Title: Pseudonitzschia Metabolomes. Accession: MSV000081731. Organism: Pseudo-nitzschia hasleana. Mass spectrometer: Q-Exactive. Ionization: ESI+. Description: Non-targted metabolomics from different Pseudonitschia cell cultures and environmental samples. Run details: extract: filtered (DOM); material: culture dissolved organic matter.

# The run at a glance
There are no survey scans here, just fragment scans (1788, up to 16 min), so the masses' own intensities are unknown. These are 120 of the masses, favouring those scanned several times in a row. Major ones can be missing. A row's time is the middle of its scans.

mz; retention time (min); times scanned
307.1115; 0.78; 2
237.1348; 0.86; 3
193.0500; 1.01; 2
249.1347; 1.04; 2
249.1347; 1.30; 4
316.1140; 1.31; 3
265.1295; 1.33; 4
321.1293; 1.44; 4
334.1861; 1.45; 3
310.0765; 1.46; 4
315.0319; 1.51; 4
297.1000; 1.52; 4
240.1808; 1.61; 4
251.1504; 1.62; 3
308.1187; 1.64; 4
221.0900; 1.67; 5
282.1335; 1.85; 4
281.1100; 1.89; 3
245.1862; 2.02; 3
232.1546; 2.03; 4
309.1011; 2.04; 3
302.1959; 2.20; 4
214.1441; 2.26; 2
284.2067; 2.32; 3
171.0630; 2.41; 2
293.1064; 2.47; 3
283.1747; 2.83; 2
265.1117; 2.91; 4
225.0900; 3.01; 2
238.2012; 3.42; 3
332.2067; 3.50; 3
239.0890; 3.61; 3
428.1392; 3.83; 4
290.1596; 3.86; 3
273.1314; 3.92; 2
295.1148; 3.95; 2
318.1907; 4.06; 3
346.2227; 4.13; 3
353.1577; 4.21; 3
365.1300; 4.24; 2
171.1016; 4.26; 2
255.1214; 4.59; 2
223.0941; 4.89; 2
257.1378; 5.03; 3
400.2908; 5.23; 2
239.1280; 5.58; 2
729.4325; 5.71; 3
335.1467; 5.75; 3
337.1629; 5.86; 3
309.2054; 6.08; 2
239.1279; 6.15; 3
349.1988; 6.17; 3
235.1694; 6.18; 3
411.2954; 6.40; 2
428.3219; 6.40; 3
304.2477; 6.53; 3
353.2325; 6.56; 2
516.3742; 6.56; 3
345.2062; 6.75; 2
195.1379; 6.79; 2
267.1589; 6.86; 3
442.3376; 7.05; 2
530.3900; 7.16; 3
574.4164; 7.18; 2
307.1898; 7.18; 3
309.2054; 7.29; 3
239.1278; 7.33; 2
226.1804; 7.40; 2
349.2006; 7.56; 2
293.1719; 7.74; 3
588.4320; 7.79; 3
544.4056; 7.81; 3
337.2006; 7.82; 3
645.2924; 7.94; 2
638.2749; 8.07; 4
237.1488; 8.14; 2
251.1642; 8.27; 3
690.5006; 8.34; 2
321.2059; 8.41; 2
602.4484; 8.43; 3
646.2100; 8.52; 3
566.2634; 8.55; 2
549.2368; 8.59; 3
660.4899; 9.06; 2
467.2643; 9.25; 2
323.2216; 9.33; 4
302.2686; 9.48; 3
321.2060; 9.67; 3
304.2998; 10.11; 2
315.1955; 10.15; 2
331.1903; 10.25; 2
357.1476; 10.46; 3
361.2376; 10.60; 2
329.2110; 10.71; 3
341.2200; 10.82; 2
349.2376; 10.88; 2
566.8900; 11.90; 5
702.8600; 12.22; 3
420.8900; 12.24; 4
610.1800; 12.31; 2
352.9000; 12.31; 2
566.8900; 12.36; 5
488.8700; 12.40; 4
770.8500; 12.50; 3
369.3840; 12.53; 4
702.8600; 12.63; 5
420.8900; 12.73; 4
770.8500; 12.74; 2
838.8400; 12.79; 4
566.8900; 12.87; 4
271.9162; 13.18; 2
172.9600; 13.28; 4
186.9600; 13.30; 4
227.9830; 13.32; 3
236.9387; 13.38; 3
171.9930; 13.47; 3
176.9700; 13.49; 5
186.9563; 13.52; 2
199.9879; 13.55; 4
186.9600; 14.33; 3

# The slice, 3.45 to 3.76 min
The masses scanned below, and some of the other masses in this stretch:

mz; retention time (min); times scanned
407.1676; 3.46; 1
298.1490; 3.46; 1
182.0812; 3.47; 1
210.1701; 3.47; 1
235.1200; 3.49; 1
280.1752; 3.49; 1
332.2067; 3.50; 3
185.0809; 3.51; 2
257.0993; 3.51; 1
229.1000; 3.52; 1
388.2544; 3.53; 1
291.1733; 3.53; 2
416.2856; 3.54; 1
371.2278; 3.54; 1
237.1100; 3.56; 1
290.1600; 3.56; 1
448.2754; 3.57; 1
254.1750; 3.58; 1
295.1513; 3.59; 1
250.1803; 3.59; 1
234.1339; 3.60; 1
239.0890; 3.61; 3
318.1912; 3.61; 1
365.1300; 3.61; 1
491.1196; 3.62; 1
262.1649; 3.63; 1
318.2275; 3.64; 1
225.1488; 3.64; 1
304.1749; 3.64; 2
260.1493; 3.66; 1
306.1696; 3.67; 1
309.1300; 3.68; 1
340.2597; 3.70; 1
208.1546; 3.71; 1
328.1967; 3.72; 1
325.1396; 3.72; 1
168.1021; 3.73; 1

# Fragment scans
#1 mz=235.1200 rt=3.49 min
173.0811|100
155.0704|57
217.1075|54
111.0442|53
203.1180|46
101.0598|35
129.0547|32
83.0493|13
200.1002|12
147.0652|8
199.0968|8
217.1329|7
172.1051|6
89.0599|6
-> Low-mass fragments fit 101.0598 C5H9O2+, 89.0599 C4H9O2+, 83.0493 C5H7O+. No formula scored well. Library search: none.

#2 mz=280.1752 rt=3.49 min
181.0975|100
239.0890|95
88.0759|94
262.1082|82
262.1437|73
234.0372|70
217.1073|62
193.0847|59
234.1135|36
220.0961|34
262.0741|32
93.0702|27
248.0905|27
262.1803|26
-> Tentative composition C12H26NO6+. This ion alone may not settle the call.

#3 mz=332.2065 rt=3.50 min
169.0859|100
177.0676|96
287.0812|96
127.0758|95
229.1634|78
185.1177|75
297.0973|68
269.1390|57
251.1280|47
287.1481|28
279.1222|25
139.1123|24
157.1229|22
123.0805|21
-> Ion C16H30NO6+, likely [M+NH4]+ of C16H26O6; structure open. A better scan would help confirm this.
Peak formulas, by exact mass:
  287.1481 = C14H23O6+ loss of C2H7N
  269.1390 = C14H21O5+
  251.1280 = C14H19O4+
  185.1177 = C10H17O3+
  169.0859 = C9H13O3+
  157.1229 = C9H17O2+
  139.1123 = C9H15O+
  127.0758 = C7H11O2+
  123.0805 = C8H11O+

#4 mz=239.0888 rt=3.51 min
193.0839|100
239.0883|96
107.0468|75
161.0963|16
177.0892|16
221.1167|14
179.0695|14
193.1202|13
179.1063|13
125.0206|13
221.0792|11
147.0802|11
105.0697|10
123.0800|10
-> Ion C10H16NaO5+, likely [M+Na]+ of C10H16O5; structure open. A better scan would help confirm this.
Peak formulas, by exact mass:
  239.0883 = C10H16NaO5+ precursor
  221.0792 = C10H14NaO4+ loss of H2O
  193.0839 = C9H14NaO3+ loss of CH2O2
  179.0695 = C10H11O3+
  177.0892 = C9H14NaO2+ loss of CH2O3
  147.0802 = C10H11O+
  125.0206 = C4H6NaO3+
  123.0800 = C8H11O+
  107.0468 = C5H8NaO+
  105.0697 = C8H9+

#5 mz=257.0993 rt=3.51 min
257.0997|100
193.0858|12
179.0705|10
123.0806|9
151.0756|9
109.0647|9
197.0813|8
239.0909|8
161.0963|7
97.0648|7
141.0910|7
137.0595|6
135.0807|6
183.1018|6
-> Tentative composition C10H18NaO6+.
Peak formulas, by exact mass:
  257.0997 = C10H18NaO6+ precursor
  197.0813 = C10H13O4+
  183.1018 = C10H15O3+
  179.0705 = C10H11O3+
  151.0756 = C9H11O2+
  141.0910 = C8H13O2+
  137.0595 = C8H9O2+
  135.0807 = C9H11O+
  123.0806 = C8H11O+
  109.0647 = C7H9O+
  97.0648 = C6H9O+

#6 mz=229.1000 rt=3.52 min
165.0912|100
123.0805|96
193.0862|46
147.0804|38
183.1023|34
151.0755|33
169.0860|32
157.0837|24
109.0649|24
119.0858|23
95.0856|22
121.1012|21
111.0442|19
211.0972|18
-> Low-mass fragments fit 123.0805 C8H11O+, 121.1012 C9H13+, 119.0858 C9H11+, 111.0442 C6H7O2+, 109.0649 C7H9O+, 95.0856 C7H11+. No formula scored well. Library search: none.

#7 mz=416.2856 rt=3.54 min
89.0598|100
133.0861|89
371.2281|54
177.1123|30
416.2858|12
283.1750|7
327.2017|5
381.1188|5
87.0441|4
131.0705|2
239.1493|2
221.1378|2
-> Ion C18H42NO9+, likely [M+NH4]+ of C18H38O9; structure open.
Peak formulas, by exact mass:
  416.2858 = C18H42NO9+ precursor
  371.2281 = C16H35O9+ loss of C2H7N
  327.2017 = C14H31O8+ loss of C4H11NO
  283.1750 = C12H27O7+
  177.1123 = C8H17O4+
  133.0861 = C6H13O3+
  89.0598 = C4H9O2+
  87.0441 = C4H7O2+
Candidates for C18H38O9 [M+NH4]+, with the chance of each:
  0.41 3,6,9,12,15,18,21,24-octaoxahexacosan-1-ol, CCOCCOCCOCCOCCOCCOCCOCCOCCO
  0.59 none of these

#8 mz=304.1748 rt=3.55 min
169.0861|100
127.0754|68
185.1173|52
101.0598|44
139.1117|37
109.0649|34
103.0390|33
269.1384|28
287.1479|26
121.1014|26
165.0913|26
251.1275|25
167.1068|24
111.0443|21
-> Ion C14H26NO6+, likely [M+NH4]+ of C14H22O6; structure open.
Peak formulas, by exact mass:
  287.1479 = C14H23O6+ loss of NH3
  269.1384 = C14H21O5+ loss of H2O + NH3
  251.1275 = C14H19O4+ loss of 2 H2O + NH3
  185.1173 = C10H17O3+
  169.0861 = C9H13O3+
  167.1068 = C10H15O2+
  165.0913 = C10H13O2+
  139.1117 = C9H15O+
  127.0754 = C7H11O2+
  121.1014 = C9H13+
  111.0443 = C6H7O2+
  109.0649 = C7H9O+
  103.0390 = C4H7O3+
  101.0598 = C5H9O2+

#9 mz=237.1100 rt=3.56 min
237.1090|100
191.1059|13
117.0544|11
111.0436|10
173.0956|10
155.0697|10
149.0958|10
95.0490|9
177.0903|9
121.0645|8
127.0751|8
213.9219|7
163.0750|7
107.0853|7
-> Ion C11H18NaO4+, likely [M+Na]+ of C11H18O4; structure open. A better scan would help confirm this.
Peak formulas, by exact mass:
  237.1090 = C11H18NaO4+ precursor
  177.0903 = C11H13O2+
  163.0750 = C10H11O2+
  155.0697 = C8H11O3+ loss of C3H7NaO
  149.0958 = C10H13O+
  127.0751 = C7H11O2+
  121.0645 = C8H9O+
  117.0544 = C5H9O3+
  111.0436 = C6H7O2+
  107.0853 = C8H11+
  95.0490 = C6H7O+

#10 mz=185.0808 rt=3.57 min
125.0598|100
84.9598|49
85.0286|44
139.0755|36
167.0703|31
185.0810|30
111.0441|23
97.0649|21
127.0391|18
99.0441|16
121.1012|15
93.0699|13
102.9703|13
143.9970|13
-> Ion formula C9H13O4+; adduct and structure open.
Peak formulas, by exact mass:
  185.0810 = C9H13O4+ precursor
  167.0703 = C9H11O3+ loss of H2O
  139.0755 = C8H11O2+ loss of CH2O2
  127.0391 = C6H7O3+ loss of C3H6O
  125.0598 = C7H9O2+ loss of C2H4O2
  111.0441 = C6H7O2+ loss of C3H6O2
  99.0441 = C5H7O2+ loss of C4H6O2
  97.0649 = C6H9O+ loss of C3H4O3
  93.0699 = C7H9+ loss of C2H4O4
  85.0286 = C4H5O2+

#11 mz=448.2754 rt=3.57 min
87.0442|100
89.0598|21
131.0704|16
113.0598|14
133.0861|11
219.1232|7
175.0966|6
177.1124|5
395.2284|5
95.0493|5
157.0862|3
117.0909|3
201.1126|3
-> Tentative composition C18H42NO11+.
Peak formulas, by exact mass:
  395.2284 = C18H35O9+ loss of 2 H2O + NH3
  219.1232 = C10H19O5+
  177.1124 = C8H17O4+
  175.0966 = C8H15O4+
  133.0861 = C6H13O3+
  131.0704 = C6H11O3+
  113.0598 = C6H9O2+
  95.0493 = C6H7O+
  89.0598 = C4H9O2+
  87.0442 = C4H7O2+

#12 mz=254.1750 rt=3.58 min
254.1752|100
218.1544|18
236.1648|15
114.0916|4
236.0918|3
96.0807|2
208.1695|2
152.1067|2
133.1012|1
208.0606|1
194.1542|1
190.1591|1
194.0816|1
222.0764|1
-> Ion C14H24NO3+, likely [M+H]+ of C14H23NO3; structure open.
Peak formulas, by exact mass:
  254.1752 = C14H24NO3+ precursor
  236.1648 = C14H22NO2+ loss of H2O
  218.1544 = C14H20NO+ loss of 2 H2O
  208.1695 = C13H22NO+ loss of CH2O2
  194.1542 = C12H20NO+ loss of C2H4O2
  190.1591 = C13H20N+ loss of CH2O2 + H2O
  152.1067 = C9H14NO+
  133.1012 = C10H13+
  114.0916 = C6H12NO+
  96.0807 = C6H10N+

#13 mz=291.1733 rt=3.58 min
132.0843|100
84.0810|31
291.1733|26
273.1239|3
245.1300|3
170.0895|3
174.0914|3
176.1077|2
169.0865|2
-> Ion C13H27N2O3S+, likely [M+H]+ of C13H26N2O3S; structure open. Likely class: Carboxylic acids and derivatives. A better scan would help confirm this.
Peak formulas, by exact mass:
  291.1733 = C13H27N2O3S+ precursor
  132.0843 = C6H14NS+
  84.0810 = C5H10N+

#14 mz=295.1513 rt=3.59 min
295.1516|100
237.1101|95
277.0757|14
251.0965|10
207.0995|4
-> Tentative composition C14H24NaO5+. This ion alone may not settle the call.
Peak formulas, by exact mass:
  295.1516 = C14H24NaO5+ precursor
  237.1101 = C11H18NaO4+ loss of C3H6O
  207.0995 = C10H16NaO3+ loss of C4H8O2

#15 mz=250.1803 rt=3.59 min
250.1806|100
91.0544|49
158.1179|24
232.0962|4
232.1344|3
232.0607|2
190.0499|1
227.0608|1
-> Ion C15H24NO2+, likely [M]+ of C15H24NO2; structure open.
Peak formulas, by exact mass:
  250.1806 = C15H24NO2+ precursor
  158.1179 = C8H16NO2+ loss of C7H8
  91.0544 = C7H7+
Candidates, with the chance of each:
  0.21 C[N+](C)(CCCCCC(=O)O)Cc1ccccc1 as [M]+ (in silico)
  0.03 8-(benzylamino)octanoic acid, O=C(O)CCCCCCCNCc1ccccc1 as [M+H]+
  0.76 none of these

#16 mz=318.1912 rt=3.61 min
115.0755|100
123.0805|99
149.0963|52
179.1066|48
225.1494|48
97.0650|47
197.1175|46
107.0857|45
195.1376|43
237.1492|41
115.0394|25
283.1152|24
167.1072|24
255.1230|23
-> Tentative composition C15H28NO6+. A better scan would help confirm this.
Peak formulas, by exact mass:
  255.1230 = C13H19O5+
  237.1492 = C14H21O3+
  225.1494 = C13H21O3+ loss of C2H7NO3
  197.1175 = C11H17O3+
  195.1376 = C12H19O2+
  167.1072 = C10H15O2+
  149.0963 = C10H13O+
  123.0805 = C8H11O+
  115.0755 = C6H11O2+
  115.0394 = C5H7O3+
  107.0857 = C8H11+
  97.0650 = C6H9O+

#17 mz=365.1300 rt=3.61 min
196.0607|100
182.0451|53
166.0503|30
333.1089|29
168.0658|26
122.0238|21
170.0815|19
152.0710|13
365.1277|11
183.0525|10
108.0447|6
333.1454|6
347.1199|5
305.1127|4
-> Ranked ion formulas (unconfirmed): C18H19F2N2O4+ 0.58. Top candidate: [M+H]+ of C18H18F2N2O4. Assuming C18H19F2N2O4+: peaks explained: 347.1199 C18H17F2N2O3+, 196.0607 C9H10NO4+, 182.0451 C8H8NO4+, 168.0658 C8H10NO3+, 122.0238 C6H4NO2+. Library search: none.

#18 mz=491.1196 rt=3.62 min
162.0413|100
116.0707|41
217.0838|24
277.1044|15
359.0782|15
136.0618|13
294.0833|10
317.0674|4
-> Precursor loses C5H8O4 to 359.0782. Low-mass fragments fit 162.0413 C6H4N5O+, 136.0618 C5H6N5+, 116.0707 C5H10NO2+. Ranked ion formulas (unconfirmed): C16H23N6O10S+ 0.25. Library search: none.

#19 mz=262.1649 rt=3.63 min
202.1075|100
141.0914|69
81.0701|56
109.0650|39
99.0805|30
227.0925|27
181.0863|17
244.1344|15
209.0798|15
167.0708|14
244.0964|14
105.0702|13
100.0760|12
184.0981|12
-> Tentative composition C12H24NO5+. A better scan would help confirm this.
Peak formulas, by exact mass:
  202.1075 = C9H16NO4+ loss of C3H8O
  181.0863 = C10H13O3+
  167.0708 = C9H11O3+
  141.0914 = C8H13O2+
  109.0650 = C7H9O+
  105.0702 = C8H9+
  99.0805 = C6H11O+
  81.0701 = C6H9+

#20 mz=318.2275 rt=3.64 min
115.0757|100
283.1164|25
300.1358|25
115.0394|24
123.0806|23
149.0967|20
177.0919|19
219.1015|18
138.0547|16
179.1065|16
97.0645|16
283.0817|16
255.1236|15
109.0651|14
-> Ion C16H32NO5+, likely [M+H]+ of C16H31NO5; structure open.
Peak formulas, by exact mass:
  149.0967 = C10H13O+
  138.0547 = C7H8NO2+
  123.0806 = C8H11O+
  115.0757 = C6H11O2+
  115.0394 = C5H7O3+
  109.0651 = C7H9O+
  97.0645 = C6H9O+

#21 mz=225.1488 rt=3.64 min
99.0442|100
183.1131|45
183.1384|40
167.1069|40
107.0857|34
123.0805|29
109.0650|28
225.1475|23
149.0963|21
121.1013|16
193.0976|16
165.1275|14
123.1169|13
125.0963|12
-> Ion C13H21O3+, likely [M+H]+ of C13H20O3; structure open.
Peak formulas, by exact mass:
  225.1475 = C13H21O3+ precursor
  183.1384 = C11H19O2+ loss of C2H2O
  167.1069 = C10H15O2+ loss of C3H6O
  165.1275 = C11H17O+ loss of C2H4O2
  149.0963 = C10H13O+ loss of C3H8O2
  125.0963 = C8H13O+
  123.1169 = C9H15+
  123.0805 = C8H11O+
  121.1013 = C9H13+
  109.0650 = C7H9O+
  107.0857 = C8H11+
  99.0442 = C5H7O2+

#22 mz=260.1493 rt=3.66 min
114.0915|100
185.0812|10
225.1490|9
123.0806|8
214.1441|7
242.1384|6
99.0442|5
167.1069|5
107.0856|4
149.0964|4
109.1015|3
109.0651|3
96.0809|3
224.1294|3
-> Ion C12H22NO5+, likely [M+H]+ of C12H21NO5; structure open.
Peak formulas, by exact mass:
  242.1384 = C12H20NO4+ loss of H2O
  214.1441 = C11H20NO3+ loss of CH2O2
  185.0812 = C9H13O4+ loss of C3H9NO
  167.1069 = C10H15O2+ loss of C2H7NO3
  123.0806 = C8H11O+
  114.0915 = C6H12NO+
  99.0442 = C5H7O2+
Candidates for C12H21NO5 [M+H]+, with the chance of each:
  0.18 6-(5-carboxypentylamino)-6-oxohexanoic acid, O=C(O)CCCCCNC(=O)CCCCC(=O)O
  0.82 none of these

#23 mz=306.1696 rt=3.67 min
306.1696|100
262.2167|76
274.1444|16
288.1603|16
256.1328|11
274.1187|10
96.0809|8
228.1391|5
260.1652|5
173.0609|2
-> Ion C17H24NO4+, likely [M+H]+ of C17H23NO4; structure open.

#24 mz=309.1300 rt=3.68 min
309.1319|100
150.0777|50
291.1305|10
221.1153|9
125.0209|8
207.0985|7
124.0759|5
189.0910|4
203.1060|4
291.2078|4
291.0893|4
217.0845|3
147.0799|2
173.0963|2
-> Appears at about the same time as scan 8, and the two masses fit one molecule, C14H22O6, as [M+NH4]+ there and [M+Na]+ here. Without that clue: Tentative composition C12H17N6O4+. A better scan would help confirm this.
Peak formulas, by exact mass:
  309.1319 = C12H17N6O4+ precursor
  221.1153 = C9H13N6O+ loss of C3H4O3
  207.0985 = C8H11N6O+
  150.0777 = C6H8N5+
  124.0759 = C7H10NO+

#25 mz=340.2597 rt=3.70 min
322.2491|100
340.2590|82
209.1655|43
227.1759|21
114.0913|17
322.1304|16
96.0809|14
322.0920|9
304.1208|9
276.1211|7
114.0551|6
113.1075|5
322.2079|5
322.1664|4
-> Ion formula C18H34N3O3+; adduct and structure open.
Peak formulas, by exact mass:
  340.2590 = C18H34N3O3+ precursor
  322.2491 = C18H32N3O2+ loss of H2O
  227.1759 = C12H23N2O2+
  209.1655 = C12H21N2O+
  114.0913 = C6H12NO+
  114.0551 = C5H8NO2+
  113.1075 = C6H13N2+
  96.0809 = C6H10N+

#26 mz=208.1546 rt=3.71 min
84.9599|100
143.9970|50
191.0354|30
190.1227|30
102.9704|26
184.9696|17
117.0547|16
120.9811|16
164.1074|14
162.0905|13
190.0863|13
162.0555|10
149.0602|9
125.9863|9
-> Tentative composition C9H22NO4+. The call may need more than this one scan. Much of the strong signal is not assigned to this ion.

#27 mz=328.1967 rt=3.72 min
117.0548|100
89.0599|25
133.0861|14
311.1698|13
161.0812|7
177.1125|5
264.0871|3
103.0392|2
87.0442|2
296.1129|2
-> Likely COC(=O)COCCOCCOCCOCCOCCO (C13H26O8, [M+NH4]+).
Peak formulas, by exact mass:
  311.1698 = C13H27O8+ loss of NH3
  177.1125 = C8H17O4+ from *CCOCCOCCOCCO
  161.0812 = C7H13O4+
  133.0861 = C6H13O3+ from *CCOCCOCCO
  117.0548 = C5H9O3+
  89.0599 = C4H9O2+ from *CCOCCO
Candidates for C13H26O8 [M+NH4]+, with the chance of each:
  0.73 COC(=O)COCCOCCOCCOCCOCCO
  0.27 none of these

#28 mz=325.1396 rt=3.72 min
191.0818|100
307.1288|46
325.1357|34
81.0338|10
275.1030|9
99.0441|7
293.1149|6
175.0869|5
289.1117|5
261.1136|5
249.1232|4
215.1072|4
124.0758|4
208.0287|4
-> Likely Quinoxalinedione + 2Methyl +, Cc1cc2[nH]c(=O)c(=O)n(CC(O)C(O)C(O)CO)c2cc1C or a close isomer (C15H20N2O6, [M+H]+).
Peak formulas, by exact mass:
  307.1288 = C15H19N2O5+ loss of H2O
  275.1030 = C14H15N2O4+
  249.1232 = C13H17N2O3+ loss of C2H4O3
  191.0818 = C10H11N2O2+
  175.0869 = C10H11N2O+
  99.0441 = C5H7O2+
  81.0338 = C5H5O+
Candidates for C15H20N2O6 [M+H]+, with the chance of each:
  0.26 Quinoxalinedione + 2Methyl +, Cc1cc2[nH]c(=O)c(=O)n(CC(O)C(O)C(O)CO)c2cc1C
  0.74 none of these

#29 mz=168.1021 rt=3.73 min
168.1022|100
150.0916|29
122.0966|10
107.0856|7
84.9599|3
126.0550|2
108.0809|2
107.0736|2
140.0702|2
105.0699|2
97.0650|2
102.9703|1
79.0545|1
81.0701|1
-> Ion C9H14NO2+, likely [M+H]+ of C9H13NO2; structure open.
Peak formulas, by exact mass:
  168.1022 = C9H14NO2+ precursor
  150.0916 = C9H12NO+ loss of H2O
  140.0702 = C7H10NO2+ loss of C2H4
  126.0550 = C6H8NO2+ loss of C3H6
  122.0966 = C8H12N+ loss of CH2O2
  108.0809 = C7H10N+ loss of C2H4O2
  107.0856 = C8H11+ loss of CH3NO2
  105.0699 = C8H9+ loss of CH5NO2
  97.0650 = C6H9O+ loss of C3H5NO

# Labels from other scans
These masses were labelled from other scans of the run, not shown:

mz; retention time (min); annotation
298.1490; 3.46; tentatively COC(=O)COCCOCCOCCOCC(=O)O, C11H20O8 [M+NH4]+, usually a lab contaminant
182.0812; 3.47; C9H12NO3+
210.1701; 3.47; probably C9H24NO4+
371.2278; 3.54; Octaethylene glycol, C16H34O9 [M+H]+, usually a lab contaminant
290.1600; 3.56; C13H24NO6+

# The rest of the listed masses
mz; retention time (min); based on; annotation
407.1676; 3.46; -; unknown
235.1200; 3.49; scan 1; unknown
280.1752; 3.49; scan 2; tentatively C12H26NO6+
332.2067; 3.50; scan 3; probably C16H26O6 [M+NH4]+
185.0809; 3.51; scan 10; C9H13O4+
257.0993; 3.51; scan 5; tentatively C10H18NaO6+
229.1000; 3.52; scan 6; unknown
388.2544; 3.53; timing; probably [M+NH4]+ of the molecule that gives 371.2278 (Octaethylene glycol), usually a lab contaminant
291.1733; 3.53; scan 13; probably C13H26N2O3S [M+H]+
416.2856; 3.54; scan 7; probably C18H38O9 [M+NH4]+, in a PEG-type series, so probably a contaminant
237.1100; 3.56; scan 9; probably C11H18O4 [M+Na]+
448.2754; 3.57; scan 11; tentatively C18H42NO11+, in a PEG-type series, so probably a contaminant
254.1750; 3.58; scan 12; probably C14H23NO3 [M+H]+
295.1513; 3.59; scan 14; tentatively C14H24NaO5+
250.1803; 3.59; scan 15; probably C15H24NO2 [M]+
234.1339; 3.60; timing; probably [M+NH4]+ of the molecule that gives 239.0890 (C10H16O5)
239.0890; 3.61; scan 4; probably C10H16O5 [M+Na]+
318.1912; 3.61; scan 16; tentatively C15H28NO6+
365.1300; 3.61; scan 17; unknown
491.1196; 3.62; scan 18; unknown
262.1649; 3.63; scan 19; tentatively C12H24NO5+
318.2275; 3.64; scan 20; probably C16H31NO5 [M+H]+
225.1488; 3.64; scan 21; probably C13H20O3 [M+H]+
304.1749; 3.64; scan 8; probably C14H22O6 [M+NH4]+
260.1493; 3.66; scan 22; probably C12H21NO5 [M+H]+
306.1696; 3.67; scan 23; probably C17H23NO4 [M+H]+
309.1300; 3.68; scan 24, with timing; tentatively C12H17N6O4+, though it may just be [M+Na]+ of the molecule that gives 304.1749 (C14H22O6)
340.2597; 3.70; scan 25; C18H34N3O3+
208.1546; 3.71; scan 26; tentatively C9H22NO4+ (the spectrum may be mixed)
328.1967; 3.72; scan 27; likely COC(=O)COCCOCCOCCOCCOCCO, C13H26O8 [M+NH4]+, usually a lab contaminant
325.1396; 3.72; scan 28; likely Quinoxalinedione + 2Methyl + or an isomer, C15H20N2O6 [M+H]+
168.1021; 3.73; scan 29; probably C9H13NO2 [M+H]+

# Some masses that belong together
- At 3.54 min, 2 masses probably come from one molecule, Octaethylene glycol (C16H34O9), usually a lab contaminant: 371.2278 [M+H]+ and 388.2544 [M+NH4]+.
- At 3.61 min, 2 masses probably come from one molecule, C10H16O5: 239.0890 [M+Na]+ and 234.1339 [M+NH4]+.